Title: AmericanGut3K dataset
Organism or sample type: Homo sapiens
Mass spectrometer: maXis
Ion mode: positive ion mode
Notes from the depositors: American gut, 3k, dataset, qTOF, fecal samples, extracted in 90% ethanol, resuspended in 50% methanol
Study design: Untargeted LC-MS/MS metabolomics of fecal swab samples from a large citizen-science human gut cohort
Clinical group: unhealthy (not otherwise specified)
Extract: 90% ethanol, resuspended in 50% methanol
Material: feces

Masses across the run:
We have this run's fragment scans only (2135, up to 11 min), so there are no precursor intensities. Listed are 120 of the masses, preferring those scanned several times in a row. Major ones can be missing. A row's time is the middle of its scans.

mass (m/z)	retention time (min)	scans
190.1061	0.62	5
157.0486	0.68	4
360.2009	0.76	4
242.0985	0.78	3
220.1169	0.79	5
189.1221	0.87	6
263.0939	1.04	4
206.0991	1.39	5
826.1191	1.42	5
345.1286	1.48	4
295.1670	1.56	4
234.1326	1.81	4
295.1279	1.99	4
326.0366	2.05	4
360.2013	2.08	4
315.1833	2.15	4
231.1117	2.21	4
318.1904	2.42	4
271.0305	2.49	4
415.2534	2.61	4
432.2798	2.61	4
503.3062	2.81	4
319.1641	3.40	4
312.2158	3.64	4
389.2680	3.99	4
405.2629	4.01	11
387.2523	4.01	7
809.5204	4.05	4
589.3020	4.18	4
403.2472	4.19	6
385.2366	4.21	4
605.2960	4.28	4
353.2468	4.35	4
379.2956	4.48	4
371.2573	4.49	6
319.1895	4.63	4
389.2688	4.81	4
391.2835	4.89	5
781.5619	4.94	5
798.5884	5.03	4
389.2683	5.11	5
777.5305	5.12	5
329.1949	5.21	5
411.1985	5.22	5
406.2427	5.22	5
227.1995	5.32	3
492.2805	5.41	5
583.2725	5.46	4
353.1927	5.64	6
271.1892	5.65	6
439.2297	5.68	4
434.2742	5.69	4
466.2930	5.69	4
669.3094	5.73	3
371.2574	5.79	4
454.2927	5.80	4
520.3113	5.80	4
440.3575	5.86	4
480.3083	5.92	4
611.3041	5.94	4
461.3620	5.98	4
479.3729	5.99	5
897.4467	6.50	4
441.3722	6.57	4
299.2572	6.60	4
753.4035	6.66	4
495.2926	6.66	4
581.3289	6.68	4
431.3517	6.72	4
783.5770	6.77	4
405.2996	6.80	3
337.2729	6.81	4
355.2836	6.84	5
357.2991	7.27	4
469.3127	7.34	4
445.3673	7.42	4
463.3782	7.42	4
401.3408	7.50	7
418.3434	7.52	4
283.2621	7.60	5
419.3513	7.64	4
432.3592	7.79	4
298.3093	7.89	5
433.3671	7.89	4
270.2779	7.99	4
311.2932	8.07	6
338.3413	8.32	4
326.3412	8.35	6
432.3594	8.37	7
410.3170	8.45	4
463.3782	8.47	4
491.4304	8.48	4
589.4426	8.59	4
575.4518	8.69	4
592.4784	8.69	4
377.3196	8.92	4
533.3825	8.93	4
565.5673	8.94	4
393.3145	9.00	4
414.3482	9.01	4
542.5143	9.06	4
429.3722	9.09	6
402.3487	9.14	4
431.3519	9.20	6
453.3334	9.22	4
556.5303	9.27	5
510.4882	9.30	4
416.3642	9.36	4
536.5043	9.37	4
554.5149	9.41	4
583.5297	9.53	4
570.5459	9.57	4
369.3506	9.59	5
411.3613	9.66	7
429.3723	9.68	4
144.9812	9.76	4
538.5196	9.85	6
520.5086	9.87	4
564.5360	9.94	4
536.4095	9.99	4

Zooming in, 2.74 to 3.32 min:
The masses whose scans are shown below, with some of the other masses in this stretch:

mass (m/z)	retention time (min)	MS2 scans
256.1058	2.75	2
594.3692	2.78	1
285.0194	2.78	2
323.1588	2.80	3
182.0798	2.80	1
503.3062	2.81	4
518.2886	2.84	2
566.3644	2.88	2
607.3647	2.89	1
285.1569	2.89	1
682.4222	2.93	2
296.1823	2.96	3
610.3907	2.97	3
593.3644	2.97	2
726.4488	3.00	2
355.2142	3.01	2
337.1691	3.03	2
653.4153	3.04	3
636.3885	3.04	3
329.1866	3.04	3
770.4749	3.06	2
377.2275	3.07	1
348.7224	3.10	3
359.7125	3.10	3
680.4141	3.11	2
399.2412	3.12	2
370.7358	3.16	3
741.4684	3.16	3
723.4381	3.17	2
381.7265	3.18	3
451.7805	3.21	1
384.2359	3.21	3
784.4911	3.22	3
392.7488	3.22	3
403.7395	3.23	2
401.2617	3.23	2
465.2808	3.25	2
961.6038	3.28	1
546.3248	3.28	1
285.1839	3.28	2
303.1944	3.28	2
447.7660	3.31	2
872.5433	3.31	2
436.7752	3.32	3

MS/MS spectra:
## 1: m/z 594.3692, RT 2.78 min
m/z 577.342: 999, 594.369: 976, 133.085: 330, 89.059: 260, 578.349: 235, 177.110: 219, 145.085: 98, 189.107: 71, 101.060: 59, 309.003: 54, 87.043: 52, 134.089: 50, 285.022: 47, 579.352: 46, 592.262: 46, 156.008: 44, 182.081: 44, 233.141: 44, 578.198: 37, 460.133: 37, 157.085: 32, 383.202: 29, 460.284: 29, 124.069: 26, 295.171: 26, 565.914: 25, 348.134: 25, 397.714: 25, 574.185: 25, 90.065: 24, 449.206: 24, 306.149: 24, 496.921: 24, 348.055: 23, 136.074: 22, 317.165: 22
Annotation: C25H56NO14+; most likely C25H52O14 as [M+NH4]+. No structure assigned. Likely class: Glycerolipids.
Peak assignments:
- 594.369: C25H56NO14+ precursor
- 577.342: C25H53O14+ (NH3 lost)
- 182.081: C9H12NO3+
- 177.110: C8H17O4+
- 145.085: C7H13O3+
- 133.085: C6H13O3+
- 101.060: C5H9O2+
- 89.059: C4H9O2+
- 87.043: C4H7O2+
Structure candidates for C25H52O14 [M+NH4]+, most likely first:
- OCCOCCOCCOCCOCCOCCOCC(O)COCCOCCOCCOCCOCCO (in silico) (0.06)
- OCCOCCOCCOCCOCCOCCOCCOCC(O)COCCOCCOCCOCCO (in silico) (0.04)
- other (0.90)

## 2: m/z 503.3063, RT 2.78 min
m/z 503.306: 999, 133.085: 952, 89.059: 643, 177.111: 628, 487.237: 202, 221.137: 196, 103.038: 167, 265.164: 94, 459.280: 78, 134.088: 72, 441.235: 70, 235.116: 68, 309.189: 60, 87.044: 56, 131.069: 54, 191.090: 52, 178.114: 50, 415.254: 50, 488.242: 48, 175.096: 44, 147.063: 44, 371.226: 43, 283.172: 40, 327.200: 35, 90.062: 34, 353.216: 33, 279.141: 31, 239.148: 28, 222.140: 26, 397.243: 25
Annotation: C22H46O12, [M+H]+: undecaethylene glycol or an isomer (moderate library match). OCCOCCOCCOCCOCCOCCOCCOCCOCCOCCOCCO. Belongs to Organic oxygen compounds > Organooxygen compounds.
Peak assignments:
- 503.306: C22H47O12+ precursor
- 327.200: C14H31O8+
- 283.172: C12H27O7+
- 265.164: C12H25O6+
- 239.148: C10H23O6+
- 221.137: C10H21O5+
- 177.111: C8H17O4+
- 175.096: C8H15O4+
- 133.085: C6H13O3+
- 131.069: C6H11O3+
- 89.059: C4H9O2+
- 87.044: C4H7O2+

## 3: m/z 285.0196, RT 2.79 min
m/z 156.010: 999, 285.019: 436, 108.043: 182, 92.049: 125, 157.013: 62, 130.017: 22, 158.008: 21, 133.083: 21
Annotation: [M+H]+ of C10H9ClN4O2S: Sulfachloropyridazine, Nc1ccc(S(=O)(=O)Nc2ccc(Cl)nn2)cc1. Likely class: Benzene and substituted derivatives.
Peak assignments:
- 285.019: C10H10ClN4O2S+ precursor
- 156.010: C6H6NO2S+ (*S(=O)(=O)c1ccc(N)cc1)
- 108.043: C6H6NO+
- 92.049: C6H6N+ (*c1ccc(N)cc1)
Structure candidates for C10H9ClN4O2S [M+H]+, most likely first:
- Sulfachloropyridazine, Nc1ccc(S(=O)(=O)Nc2ccc(Cl)nn2)cc1 (0.90)
- Sulfaclozine, Nc1ccc(S(=O)(=O)Nc2cncc(Cl)n2)cc1 (0.04)
- other (0.06)

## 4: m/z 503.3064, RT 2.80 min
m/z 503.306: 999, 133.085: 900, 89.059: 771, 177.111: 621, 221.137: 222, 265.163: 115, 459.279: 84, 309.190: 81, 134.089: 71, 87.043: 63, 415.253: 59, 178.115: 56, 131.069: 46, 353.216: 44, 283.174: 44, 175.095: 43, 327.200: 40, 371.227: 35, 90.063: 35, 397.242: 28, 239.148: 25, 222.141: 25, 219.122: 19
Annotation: Level 2: undecaethylene glycol | C22H46O12 | [M+H]+ | OCCOCCOCCOCCOCCOCCOCCOCCOCCOCCOCCO Stereochemistry is not determined.
Peak assignments:
- 503.306: C22H47O12+ precursor
- 327.200: C14H31O8+ (*OCCOCCOCCOCCOCCOCCOCCO)
- 283.174: C12H27O7+ (*OCCOCCOCCOCCOCCOCCO)
- 265.163: C12H25O6+ (*CCOCCOCCOCCOCCOCCO)
- 239.148: C10H23O6+ (*OCCOCCOCCOCCOCCO)
- 221.137: C10H21O5+ (*CCOCCOCCOCCOCCO)
- 177.111: C8H17O4+ (*CCOCCOCCOCCO)
- 175.095: C8H15O4+
- 133.085: C6H13O3+ (*CCOCCOCCO)
- 131.069: C6H11O3+
- 89.059: C4H9O2+ (*CCOCCO)
- 87.043: C4H7O2+

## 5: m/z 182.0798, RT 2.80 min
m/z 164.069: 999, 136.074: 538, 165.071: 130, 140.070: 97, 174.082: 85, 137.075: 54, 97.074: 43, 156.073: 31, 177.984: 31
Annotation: C9H12NO3+; most likely C9H11NO3 as [M+H]+. No structure assigned.
Peak assignments:
- 164.069: C9H10NO2+ (H2O lost)
- 140.070: C7H10NO2+ (C2H2O lost)
- 136.074: C8H10NO+ (CH2O2 lost)
Structure candidates for C9H11NO3 [M+H]+, most likely first:
- Tyrosine, NC(Cc1ccc(O)cc1)C(=O)O (0.13)
- other (0.87)

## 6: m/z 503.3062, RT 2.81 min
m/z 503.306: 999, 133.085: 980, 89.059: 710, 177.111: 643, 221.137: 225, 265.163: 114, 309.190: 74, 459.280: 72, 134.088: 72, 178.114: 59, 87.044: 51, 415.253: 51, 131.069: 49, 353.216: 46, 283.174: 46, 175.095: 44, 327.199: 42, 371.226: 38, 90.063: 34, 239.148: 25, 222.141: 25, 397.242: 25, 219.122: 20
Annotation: Putatively undecaethylene glycol (C22H46O12, [M+H]+): C(COCCOCCOCCOCCOCCOCCOCCOCCOCCO)OCCO Isomers are not excluded.
Peak assignments:
- 503.306: C22H47O12+ precursor
- 327.199: C14H31O8+ (*OCCOCCOCCOCCOCCOCCOCCO)
- 283.174: C12H27O7+ (*OCCOCCOCCOCCOCCOCCO)
- 265.163: C12H25O6+ (*CCOCCOCCOCCOCCOCCO)
- 239.148: C10H23O6+ (*OCCOCCOCCOCCOCCO)
- 221.137: C10H21O5+ (*CCOCCOCCOCCOCCO)
- 177.111: C8H17O4+ (*CCOCCOCCOCCO)
- 175.095: C8H15O4+
- 133.085: C6H13O3+ (*CCOCCOCCO)
- 131.069: C6H11O3+
- 89.059: C4H9O2+ (*CCOCCO)
- 87.044: C4H7O2+

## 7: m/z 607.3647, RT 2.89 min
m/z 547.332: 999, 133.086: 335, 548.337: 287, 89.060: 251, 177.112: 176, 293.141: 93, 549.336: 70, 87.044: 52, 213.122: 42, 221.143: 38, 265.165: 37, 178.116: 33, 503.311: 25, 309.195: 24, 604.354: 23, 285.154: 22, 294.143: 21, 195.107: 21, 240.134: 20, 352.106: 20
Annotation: Low-mass fragments fit 89.060 C4H9O2+, 87.044 C4H7O2+. Often a marker: 89.060 (polyethylene glycol unit); isomers are possible.

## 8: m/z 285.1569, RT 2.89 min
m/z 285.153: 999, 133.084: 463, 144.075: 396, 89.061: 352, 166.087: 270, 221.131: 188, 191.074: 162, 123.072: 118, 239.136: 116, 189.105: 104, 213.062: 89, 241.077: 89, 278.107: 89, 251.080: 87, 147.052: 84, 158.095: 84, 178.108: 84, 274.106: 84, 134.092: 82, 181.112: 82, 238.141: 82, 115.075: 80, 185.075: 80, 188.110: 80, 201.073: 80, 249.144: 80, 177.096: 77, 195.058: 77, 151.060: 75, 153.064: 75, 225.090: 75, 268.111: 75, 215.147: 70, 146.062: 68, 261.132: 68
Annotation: Low-mass fragments fit 89.061 C4H9O2+. Often a marker: 89.061 (polyethylene glycol unit); isomers are possible.

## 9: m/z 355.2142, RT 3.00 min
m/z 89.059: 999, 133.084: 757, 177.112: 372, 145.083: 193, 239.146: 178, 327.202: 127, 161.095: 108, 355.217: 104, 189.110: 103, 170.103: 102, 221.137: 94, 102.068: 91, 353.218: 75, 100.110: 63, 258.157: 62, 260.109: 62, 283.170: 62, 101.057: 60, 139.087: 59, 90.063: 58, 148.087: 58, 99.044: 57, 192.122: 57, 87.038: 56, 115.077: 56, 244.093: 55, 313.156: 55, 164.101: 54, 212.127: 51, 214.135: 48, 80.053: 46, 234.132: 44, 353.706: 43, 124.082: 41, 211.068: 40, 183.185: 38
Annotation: Low-mass fragments fit 100.110 C6H14N+, 89.059 C4H9O2+. Often a marker: 89.059 (polyethylene glycol unit); isomers are possible.

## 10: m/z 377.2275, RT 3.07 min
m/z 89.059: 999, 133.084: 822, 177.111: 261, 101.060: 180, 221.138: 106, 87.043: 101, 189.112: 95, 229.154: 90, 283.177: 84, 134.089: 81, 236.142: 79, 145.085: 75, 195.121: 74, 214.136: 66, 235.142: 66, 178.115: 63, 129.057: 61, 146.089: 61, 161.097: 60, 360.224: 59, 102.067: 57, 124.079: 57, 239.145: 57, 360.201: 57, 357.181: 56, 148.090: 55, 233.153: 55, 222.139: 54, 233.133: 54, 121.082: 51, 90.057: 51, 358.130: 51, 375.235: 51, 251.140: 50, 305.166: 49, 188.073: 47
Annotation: Candidate ion formulas, none certain: C17H33N2O7+, score 0.71. Assuming C17H33N2O7+: fragments: 360.201 C17H30NO7+, 305.166 C13H25N2O6+, 233.153 C15H21O2+, 229.154 C11H21N2O3+, 221.138 C10H21O5+, 195.121 C8H19O5+, 189.112 C9H17O4+, 177.111 C8H17O4+, 145.085 C7H13O3+, 133.084 C6H13O3+, 101.060 C5H9O2+, 89.059 C4H9O2+, 87.043 C4H7O2+.

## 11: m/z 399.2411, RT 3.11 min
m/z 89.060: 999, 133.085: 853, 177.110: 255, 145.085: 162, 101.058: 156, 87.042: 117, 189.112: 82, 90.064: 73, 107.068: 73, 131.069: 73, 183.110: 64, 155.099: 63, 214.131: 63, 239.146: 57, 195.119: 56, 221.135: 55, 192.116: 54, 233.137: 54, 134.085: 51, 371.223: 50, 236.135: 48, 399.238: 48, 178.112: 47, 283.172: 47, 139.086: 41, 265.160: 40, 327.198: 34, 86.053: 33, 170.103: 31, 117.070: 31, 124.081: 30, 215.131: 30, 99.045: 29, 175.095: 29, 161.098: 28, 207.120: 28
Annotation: Low-mass fragments fit 107.068 C4H11O3+, 89.060 C4H9O2+, 87.042 C4H7O2+. Often a marker: 89.060 (polyethylene glycol unit); isomers are possible.

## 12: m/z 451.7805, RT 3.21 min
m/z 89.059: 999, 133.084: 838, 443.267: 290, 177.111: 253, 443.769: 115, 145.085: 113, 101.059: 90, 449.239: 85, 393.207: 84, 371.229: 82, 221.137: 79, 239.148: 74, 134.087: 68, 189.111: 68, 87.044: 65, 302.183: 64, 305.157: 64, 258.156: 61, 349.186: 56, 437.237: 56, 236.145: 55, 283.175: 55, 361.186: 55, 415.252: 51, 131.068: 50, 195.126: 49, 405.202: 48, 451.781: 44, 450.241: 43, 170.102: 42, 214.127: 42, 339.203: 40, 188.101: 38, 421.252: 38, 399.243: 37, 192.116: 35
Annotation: Low-mass fragments fit 89.059 C4H9O2+, 87.044 C4H7O2+. Often a marker: 89.059 (polyethylene glycol unit); isomers are possible.

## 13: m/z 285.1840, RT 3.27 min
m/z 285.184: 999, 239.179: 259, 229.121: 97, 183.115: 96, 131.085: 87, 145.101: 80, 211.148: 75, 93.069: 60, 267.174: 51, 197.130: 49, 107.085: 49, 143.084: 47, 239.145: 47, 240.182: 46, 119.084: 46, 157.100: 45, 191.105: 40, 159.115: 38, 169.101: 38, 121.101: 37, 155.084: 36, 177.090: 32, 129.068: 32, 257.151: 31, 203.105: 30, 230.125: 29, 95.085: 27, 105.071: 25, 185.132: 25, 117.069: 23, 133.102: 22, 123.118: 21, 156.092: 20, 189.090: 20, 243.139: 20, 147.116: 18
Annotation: The ion is C19H25O2+.
Peak assignments:
- 285.184: C19H25O2+ precursor
- 267.174: C19H23O+ (H2O lost)
- 257.151: C17H21O2+ (C2H4 lost)
- 239.179: C18H23+ (CH2O2 lost)
- 229.121: C15H17O2+ (C4H8 lost)
- 211.148: C16H19+ (C3H6O2 lost)
- 203.105: C13H15O2+ (C6H10 lost)
- 197.130: C15H17+ (C4H8O2 lost)
- 191.105: C12H15O2+ (C7H10 lost)
- 189.090: C12H13O2+ (C7H12 lost)
- 185.132: C14H17+
- 183.115: C14H15+
- 177.090: C11H13O2+
- 169.101: C13H13+
- 159.115: C12H15+
- 157.100: C12H13+
- 155.084: C12H11+
- 147.116: C11H15+
- 145.101: C11H13+
- 143.084: C11H11+
- 133.102: C10H13+
- 131.085: C10H11+
- 121.101: C9H13+
- 119.084: C9H11+
- 117.069: C9H9+
- 107.085: C8H11+
- 105.071: C8H9+
- 95.085: C7H11+
- 93.069: C7H9+

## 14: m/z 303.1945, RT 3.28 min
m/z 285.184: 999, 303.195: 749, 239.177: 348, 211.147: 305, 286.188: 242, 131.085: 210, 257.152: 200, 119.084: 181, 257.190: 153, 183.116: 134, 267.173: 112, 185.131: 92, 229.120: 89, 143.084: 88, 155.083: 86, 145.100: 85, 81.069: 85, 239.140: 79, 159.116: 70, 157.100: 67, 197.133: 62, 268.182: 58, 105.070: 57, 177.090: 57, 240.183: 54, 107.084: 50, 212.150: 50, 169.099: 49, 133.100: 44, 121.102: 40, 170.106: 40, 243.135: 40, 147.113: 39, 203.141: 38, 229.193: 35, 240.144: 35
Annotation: The ion is C19H27O3+.
Peak assignments:
- 303.195: C19H27O3+ precursor
- 285.184: C19H25O2+ (H2O lost)
- 267.173: C19H23O+ (2 H2O lost)
- 257.190: C18H25O+ (CH2O2 lost)
- 257.152: C17H21O2+ (C2H6O lost)
- 243.135: C16H19O2+ (C3H8O lost)
- 239.177: C18H23+ (CH2O2 + H2O lost)
- 239.140: C17H19O+
- 229.120: C15H17O2+ (C4H10O lost)
- 211.147: C16H19+ (C3H8O3 lost)
- 197.133: C15H17+
- 185.131: C14H17+
- 183.116: C14H15+
- 177.090: C11H13O2+
- 169.099: C13H13+
- 159.116: C12H15+
- 157.100: C12H13+
- 155.083: C12H11+
- 145.100: C11H13+
- 143.084: C11H11+
- 133.100: C10H13+
- 131.085: C10H11+
- 121.102: C9H13+
- 119.084: C9H11+
- 107.084: C8H11+
- 105.070: C8H9+
- 81.069: C6H9+

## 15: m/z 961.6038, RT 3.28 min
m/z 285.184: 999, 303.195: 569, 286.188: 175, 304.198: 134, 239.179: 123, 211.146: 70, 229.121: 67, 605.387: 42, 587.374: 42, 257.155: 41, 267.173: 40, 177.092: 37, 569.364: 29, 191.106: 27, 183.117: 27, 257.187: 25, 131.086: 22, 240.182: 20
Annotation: [M+NH4]+ of C42H86O22; best candidate, uncertain: OCCOCCOCCOCCOCCOCCOCCOCCOCCOCCOCCOCCOCCOCCOCCOCCOCCOCCOCCOCCOCCO. The selected precursor is its M+1 isotope peak.

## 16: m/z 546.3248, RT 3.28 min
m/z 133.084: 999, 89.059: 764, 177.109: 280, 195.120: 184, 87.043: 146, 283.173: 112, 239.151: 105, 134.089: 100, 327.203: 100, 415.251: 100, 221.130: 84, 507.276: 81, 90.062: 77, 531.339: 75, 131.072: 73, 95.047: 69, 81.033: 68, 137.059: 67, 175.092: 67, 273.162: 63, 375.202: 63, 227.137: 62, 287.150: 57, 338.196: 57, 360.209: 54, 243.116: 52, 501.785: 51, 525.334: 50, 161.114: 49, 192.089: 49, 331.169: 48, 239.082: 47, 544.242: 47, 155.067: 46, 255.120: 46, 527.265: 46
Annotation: Best ion formula, uncertain: C27H48NO10+.
Peak assignments:
- 415.251: C18H39O10+
- 375.202: C18H31O8+
- 338.196: C18H28NO5+
- 283.173: C12H27O7+
- 273.162: C21H21+
- 255.120: C13H19O5+
- 243.116: C19H15+
- 239.082: C19H11+
- 221.130: C17H17+
- 195.120: C8H19O5+
- 137.059: C8H9O2+
- 133.084: C6H13O3+
- 95.047: C6H7O+
- 89.059: C4H9O2+
- 87.043: C4H7O2+
- 81.033: C5H5O+

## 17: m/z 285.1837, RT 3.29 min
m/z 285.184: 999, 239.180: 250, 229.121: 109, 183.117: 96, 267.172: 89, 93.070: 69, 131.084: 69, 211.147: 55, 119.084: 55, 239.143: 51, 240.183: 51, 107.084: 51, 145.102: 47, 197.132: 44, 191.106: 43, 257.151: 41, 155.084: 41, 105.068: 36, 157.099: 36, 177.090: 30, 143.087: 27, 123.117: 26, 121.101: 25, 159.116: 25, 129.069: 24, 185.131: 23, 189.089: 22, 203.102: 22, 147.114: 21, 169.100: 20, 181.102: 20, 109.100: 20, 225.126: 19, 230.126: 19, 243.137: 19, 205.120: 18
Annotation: The ion is C19H25O2+.
Peak assignments:
- 285.184: C19H25O2+ precursor
- 267.172: C19H23O+ (H2O lost)
- 257.151: C17H21O2+ (C2H4 lost)
- 243.137: C16H19O2+ (C3H6 lost)
- 239.180: C18H23+ (CH2O2 lost)
- 239.143: C17H19O+ (C2H6O lost)
- 229.121: C15H17O2+ (C4H8 lost)
- 225.126: C16H17O+ (C3H8O lost)
- 211.147: C16H19+ (C3H6O2 lost)
- 205.120: C13H17O2+ (C6H8 lost)
- 197.132: C15H17+ (C4H8O2 lost)
- 191.106: C12H15O2+ (C7H10 lost)
- 189.089: C12H13O2+ (C7H12 lost)
- 185.131: C14H17+
- 183.117: C14H15+
- 177.090: C11H13O2+
- 169.100: C13H13+
- 159.116: C12H15+
- 155.084: C12H11+
- 145.102: C11H13+
- 131.084: C10H11+
- 129.069: C10H9+
- 123.117: C9H15+
- 121.101: C9H13+
- 119.084: C9H11+
- 109.100: C8H13+
- 107.084: C8H11+
- 105.068: C8H9+
- 93.070: C7H9+

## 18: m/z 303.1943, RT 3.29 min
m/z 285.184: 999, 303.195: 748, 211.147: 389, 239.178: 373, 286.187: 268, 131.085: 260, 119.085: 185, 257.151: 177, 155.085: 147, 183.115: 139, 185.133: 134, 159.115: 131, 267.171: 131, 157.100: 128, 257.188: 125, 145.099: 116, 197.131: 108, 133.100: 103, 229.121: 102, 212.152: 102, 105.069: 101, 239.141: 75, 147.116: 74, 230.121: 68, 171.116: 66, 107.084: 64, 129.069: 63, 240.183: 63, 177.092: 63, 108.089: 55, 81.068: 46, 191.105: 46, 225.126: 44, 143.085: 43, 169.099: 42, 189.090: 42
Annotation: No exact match. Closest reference: 3-alpha-7-beta-12-keto, CC(CCC(=O)O)C1CCC2C3C(O)CC4CC(O)CCC4(C)C3CC(=O)C12C ([M+H-2H2O]+ 371.2581), shifted by -68.0626 (-C5H8). Ion formula C19H27O3+. The link is tentative.
Peak assignments:
- 303.195: C19H27O3+ precursor
- 285.184: C19H25O2+ (H2O lost)
- 267.171: C19H23O+ (2 H2O lost)
- 257.188: C18H25O+ (CH2O2 lost)
- 257.151: C17H21O2+ (C2H6O lost)
- 239.178: C18H23+ (CH2O2 + H2O lost)
- 211.147: C16H19+ (C3H8O3 lost)
- 197.131: C15H17+
- 191.105: C12H15O2+
- 189.090: C12H13O2+
- 185.133: C14H17+
- 183.115: C14H15+
- 171.116: C13H15+
- 159.115: C12H15+
- 157.100: C12H13+
- 155.085: C12H11+
- 147.116: C11H15+
- 145.099: C11H13+
- 143.085: C11H11+
- 133.100: C10H13+
- 131.085: C10H11+
- 129.069: C10H9+
- 119.085: C9H11+
- 107.084: C8H11+
- 105.069: C8H9+

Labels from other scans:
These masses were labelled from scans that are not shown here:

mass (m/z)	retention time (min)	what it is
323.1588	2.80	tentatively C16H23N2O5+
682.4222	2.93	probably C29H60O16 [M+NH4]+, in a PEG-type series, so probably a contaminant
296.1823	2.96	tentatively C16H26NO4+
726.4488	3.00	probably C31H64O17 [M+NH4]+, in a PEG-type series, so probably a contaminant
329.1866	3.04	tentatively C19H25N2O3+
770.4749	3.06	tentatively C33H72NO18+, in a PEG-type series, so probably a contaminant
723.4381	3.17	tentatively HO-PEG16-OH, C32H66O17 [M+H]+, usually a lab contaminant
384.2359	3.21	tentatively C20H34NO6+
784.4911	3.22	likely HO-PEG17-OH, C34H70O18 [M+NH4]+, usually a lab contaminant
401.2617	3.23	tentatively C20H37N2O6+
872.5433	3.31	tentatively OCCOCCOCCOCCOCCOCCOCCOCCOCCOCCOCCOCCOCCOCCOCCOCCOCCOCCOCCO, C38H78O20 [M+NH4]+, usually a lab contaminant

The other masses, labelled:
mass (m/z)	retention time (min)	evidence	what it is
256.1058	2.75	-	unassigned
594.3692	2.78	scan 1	probably C25H52O14 [M+NH4]+, in a PEG-type series, so probably a contaminant
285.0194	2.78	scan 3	Sulfachloropyridazine, C10H9ClN4O2S [M+H]+, often an added standard
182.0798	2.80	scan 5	probably C9H11NO3 [M+H]+
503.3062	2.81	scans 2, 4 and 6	putatively undecaethylene glycol, C22H46O12 [M+H]+, usually a lab contaminant
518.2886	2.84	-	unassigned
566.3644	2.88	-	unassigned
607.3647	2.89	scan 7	unassigned
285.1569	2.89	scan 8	unassigned
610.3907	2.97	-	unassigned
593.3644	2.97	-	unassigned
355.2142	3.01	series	likely a PEG-type polymer or detergent, one of a series 44.026 Da apart in neutral mass
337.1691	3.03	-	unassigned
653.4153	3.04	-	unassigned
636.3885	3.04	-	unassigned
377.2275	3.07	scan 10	unassigned
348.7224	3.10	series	likely a PEG-type polymer or detergent, one of a series 44.026 Da apart in neutral mass
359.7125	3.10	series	likely a PEG-type polymer or detergent, one of a series 44.026 Da apart in neutral mass
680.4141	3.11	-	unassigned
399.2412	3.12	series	likely a PEG-type polymer or detergent, one of a series 44.026 Da apart in neutral mass
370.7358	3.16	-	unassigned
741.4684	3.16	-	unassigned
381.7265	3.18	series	likely a PEG-type polymer or detergent, one of a series 44.026 Da apart in neutral mass
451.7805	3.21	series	likely a PEG-type polymer or detergent, one of a series 44.026 Da apart in neutral mass
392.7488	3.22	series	likely a PEG-type polymer or detergent, one of a series 44.026 Da apart in neutral mass
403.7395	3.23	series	likely a PEG-type polymer or detergent, one of a series 44.026 Da apart in neutral mass
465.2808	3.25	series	likely a PEG-type polymer or detergent, one of a series 44.026 Da apart in neutral mass
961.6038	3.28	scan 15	perhaps an isotope peak of C42H90NO22+
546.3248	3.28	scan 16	tentatively C27H48NO10+
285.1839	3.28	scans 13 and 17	C19H25O2+
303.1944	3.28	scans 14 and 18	C19H27O3+
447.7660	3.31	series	likely a PEG-type polymer or detergent, one of a series 44.026 Da apart in neutral mass
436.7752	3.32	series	likely a PEG-type polymer or detergent, one of a series 44.026 Da apart in neutral mass